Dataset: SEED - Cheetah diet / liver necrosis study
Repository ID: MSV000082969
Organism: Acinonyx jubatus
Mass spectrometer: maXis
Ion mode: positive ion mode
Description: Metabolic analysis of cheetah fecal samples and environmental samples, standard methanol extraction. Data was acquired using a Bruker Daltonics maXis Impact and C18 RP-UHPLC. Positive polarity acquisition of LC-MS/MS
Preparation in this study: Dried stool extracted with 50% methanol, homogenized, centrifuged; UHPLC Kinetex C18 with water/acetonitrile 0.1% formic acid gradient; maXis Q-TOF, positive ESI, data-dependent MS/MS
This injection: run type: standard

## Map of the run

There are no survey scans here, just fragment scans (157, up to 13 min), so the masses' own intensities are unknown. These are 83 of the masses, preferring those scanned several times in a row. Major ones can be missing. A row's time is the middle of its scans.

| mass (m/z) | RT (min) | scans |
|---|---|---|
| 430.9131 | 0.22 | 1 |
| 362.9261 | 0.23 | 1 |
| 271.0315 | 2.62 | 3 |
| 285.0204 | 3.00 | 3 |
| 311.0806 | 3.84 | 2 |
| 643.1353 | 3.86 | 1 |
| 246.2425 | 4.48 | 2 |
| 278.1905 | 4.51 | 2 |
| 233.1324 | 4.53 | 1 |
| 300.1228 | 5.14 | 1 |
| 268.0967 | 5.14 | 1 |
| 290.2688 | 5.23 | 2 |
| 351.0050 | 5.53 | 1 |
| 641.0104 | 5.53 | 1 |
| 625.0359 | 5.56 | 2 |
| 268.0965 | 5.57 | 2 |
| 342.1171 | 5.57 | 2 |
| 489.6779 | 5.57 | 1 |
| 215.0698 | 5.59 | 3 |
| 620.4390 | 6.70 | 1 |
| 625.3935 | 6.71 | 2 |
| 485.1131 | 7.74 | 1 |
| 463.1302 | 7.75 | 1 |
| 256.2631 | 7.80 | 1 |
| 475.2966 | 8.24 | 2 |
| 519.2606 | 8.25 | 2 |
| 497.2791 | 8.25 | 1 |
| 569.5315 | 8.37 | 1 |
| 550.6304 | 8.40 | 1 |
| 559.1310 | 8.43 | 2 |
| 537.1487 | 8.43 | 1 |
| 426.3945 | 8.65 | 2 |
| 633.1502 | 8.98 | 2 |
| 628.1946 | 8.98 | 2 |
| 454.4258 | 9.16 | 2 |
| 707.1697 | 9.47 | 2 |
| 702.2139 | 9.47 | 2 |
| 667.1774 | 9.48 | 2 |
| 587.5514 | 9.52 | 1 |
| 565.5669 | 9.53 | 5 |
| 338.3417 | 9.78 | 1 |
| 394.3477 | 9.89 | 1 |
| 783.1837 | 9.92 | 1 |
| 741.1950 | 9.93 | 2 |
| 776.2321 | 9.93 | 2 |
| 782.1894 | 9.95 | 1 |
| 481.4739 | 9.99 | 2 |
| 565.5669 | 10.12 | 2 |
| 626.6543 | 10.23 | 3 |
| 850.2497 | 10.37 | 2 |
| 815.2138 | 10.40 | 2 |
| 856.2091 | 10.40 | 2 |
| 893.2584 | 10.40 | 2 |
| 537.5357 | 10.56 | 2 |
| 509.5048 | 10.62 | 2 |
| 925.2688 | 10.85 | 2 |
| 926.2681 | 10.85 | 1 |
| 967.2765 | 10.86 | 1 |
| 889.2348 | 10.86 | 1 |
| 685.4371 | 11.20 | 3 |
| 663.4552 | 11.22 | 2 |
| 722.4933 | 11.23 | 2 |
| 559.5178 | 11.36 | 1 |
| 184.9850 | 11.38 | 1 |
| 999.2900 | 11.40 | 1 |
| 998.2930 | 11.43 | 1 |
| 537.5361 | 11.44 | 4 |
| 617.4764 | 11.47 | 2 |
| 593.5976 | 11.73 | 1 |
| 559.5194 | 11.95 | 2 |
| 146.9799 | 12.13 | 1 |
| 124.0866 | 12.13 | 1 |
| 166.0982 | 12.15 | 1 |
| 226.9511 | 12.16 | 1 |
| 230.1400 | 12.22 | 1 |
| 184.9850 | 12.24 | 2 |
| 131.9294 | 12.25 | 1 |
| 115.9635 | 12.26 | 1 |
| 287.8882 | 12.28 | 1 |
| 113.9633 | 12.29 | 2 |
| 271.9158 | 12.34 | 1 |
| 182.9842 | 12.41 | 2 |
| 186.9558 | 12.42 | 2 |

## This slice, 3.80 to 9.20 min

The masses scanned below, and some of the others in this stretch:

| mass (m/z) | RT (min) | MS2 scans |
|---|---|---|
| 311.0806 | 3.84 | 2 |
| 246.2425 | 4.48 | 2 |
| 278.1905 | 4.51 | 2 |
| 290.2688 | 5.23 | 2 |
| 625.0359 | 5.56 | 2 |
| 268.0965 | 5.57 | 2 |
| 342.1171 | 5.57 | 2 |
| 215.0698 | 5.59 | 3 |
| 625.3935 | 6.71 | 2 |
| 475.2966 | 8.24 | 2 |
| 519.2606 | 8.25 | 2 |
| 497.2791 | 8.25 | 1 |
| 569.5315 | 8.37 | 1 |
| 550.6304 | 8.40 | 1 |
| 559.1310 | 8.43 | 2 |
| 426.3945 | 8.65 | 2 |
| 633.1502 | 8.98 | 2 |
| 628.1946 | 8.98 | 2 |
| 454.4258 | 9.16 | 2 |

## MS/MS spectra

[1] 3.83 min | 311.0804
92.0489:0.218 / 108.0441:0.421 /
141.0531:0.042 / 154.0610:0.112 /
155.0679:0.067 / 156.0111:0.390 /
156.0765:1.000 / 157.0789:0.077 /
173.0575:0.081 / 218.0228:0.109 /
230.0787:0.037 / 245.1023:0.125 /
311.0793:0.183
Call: Likely Sulfadimethoxine, COc1cc(NS(=O)(=O)c2ccc(N)cc2)nc(OC)n1 (C12H14N4O4S, [M+H]+). Class: Benzene and substituted derivatives.
Structure candidates for C12H14N4O4S [M+H]+, most likely first:
79% Sulfadimethoxine, COc1cc(NS(=O)(=O)c2ccc(N)cc2)nc(OC)n1
9% sulphamoprine, COc1cc(OC)nc(NS(=O)(=O)c2ccc(N)cc2)n1
5% Sulfadoxine, COc1ncnc(NS(=O)(=O)c2ccc(N)cc2)c1OC
7% other
Assigned peaks:
92.0489 = C6H6N+ (*c1ccc(N)cc1)
108.0441 = C6H6NO+
154.0610 = C6H8N3O2+ (*Nc1cc(OC)nc(OC)n1)
156.0111 = C6H6NO2S+ (*S(=O)(=O)c1ccc(N)cc1)
156.0765 = C6H10N3O2+ (*Nc1cc(OC)nc(OC)n1)
218.0228 = C6H8N3O4S+ (*S(=O)(=O)Nc1cc(OC)nc(OC)n1)
245.1023 = C12H13N4O2+
311.0793 = precursor

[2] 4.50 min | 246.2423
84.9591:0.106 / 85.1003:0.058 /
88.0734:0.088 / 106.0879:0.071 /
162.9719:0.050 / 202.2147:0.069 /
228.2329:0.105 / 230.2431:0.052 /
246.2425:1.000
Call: Likely formula C14H31NO2 ([M+H]+, ion C14H32NO2+).

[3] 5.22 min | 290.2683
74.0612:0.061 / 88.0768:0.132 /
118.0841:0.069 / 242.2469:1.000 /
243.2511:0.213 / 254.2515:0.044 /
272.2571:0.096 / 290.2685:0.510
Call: Formula candidates: C16H36NO3+, score 0.90. If right, neutral C16H35NO3, [M+H]+. Under C16H36NO3+: fragments: 272.2571 C16H34NO2+, 242.2469 C15H32NO+, 88.0768 C4H10NO+.

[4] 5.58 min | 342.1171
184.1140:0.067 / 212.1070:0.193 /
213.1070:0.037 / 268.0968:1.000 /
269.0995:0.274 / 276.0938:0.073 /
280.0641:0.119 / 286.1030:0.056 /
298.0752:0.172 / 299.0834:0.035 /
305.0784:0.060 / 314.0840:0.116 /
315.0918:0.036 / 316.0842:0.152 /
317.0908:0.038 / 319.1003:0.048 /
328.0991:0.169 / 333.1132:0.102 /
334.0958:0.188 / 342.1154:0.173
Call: Formula candidates: C19H20NO3S+, score 0.34.

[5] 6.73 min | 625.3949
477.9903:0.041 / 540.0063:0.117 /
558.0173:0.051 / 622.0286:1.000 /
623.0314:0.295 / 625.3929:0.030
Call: Ion formula probably C34H57O10+. The call may need more than this one scan. Some main peaks are unassigned, so the spectrum may be mixed.

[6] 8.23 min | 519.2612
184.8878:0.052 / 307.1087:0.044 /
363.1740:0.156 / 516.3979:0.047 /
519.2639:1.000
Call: Ion formula probably C32H36N2NaO3+. Another ion of the same compound would help confirm this.

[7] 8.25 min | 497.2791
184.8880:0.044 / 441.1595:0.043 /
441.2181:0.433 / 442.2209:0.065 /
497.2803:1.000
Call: Tentatively bis(2,4-ditert-butylphenyl) hydrogen phosphate, CC(C)(C)c1ccc(OP(=O)(O)Oc2ccc(C(C)(C)C)cc2C(C)(C)C)c(C(C)(C)C)c1 (C28H43O4P, [M+Na]+). Class: Organic phosphoric acids and derivatives. Another ion of the same compound would help confirm this.
Assigned peaks:
441.2181 = C24H35NaO4P+
497.2803 = precursor

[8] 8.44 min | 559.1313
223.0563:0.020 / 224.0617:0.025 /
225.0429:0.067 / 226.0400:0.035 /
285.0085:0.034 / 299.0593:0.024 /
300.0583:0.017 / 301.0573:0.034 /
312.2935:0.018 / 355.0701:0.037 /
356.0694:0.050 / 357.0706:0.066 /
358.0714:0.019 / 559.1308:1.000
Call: Likely siloxane background ion. This scan alone may not settle the call.

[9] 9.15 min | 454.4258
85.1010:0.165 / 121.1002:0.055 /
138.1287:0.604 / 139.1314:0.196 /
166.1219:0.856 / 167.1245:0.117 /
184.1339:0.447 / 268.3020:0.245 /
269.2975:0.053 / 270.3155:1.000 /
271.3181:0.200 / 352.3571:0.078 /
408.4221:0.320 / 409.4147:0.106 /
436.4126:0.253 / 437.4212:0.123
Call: [M+H]+ of C28H55NO3; a weak lead is 10-(octadecylamino)-10-oxodecanoic acid, CCCCCCCCCCCCCCCCCCNC(=O)CCCCCCCCC(=O)O or something close to it. Class: Fatty Acyls.
Assigned peaks:
85.1010 = C6H13+
138.1287 = C9H16N+
166.1219 = C10H16NO+
184.1339 = C10H18NO2+
270.3155 = C18H40N+
352.3571 = C23H46NO+
408.4221 = C27H54NO+

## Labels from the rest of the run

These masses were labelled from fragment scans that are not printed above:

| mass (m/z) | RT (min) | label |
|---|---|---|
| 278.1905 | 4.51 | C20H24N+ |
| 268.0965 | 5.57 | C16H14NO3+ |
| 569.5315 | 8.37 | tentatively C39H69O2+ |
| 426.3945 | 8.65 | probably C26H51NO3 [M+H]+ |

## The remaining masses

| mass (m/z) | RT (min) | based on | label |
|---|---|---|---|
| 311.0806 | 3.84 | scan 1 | likely Sulfadimethoxine, C12H14N4O4S [M+H]+, often an added standard |
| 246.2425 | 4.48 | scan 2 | probably C14H31NO2 [M+H]+ |
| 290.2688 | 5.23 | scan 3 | no label |
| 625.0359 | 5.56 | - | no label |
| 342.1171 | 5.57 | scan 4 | no label |
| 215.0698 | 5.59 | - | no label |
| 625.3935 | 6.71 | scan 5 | tentatively C34H57O10+ (the spectrum may be mixed) |
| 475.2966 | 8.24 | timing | probably [M+H]+ of the molecule that gives 497.2791 (C28H43O4P), usually a lab contaminant |
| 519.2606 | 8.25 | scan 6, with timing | tentatively C32H36N2NaO3+, though it may just be [M+2Na-H]+ of the molecule that gives 497.2791 (C28H43O4P), usually a lab contaminant |
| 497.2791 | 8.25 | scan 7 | tentatively bis(2,4-ditert-butylphenyl) hydrogen phosphate, C28H43O4P [M+Na]+, usually a lab contaminant |
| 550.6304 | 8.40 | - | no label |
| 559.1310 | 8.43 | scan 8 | probably a siloxane background ion |
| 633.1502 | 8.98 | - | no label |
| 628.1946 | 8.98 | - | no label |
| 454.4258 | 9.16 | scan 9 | tentatively 10-(octadecylamino)-10-oxodecanoic acid or an isomer, C28H55NO3 [M+H]+, usually a lab contaminant |

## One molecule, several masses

- At 8.25 min, 2 masses probably come from one molecule, tentatively bis(2,4-ditert-butylphenyl) hydrogen phosphate (C28H43O4P), usually a lab contaminant: 497.2791 [M+Na]+ and 475.2966 [M+H]+.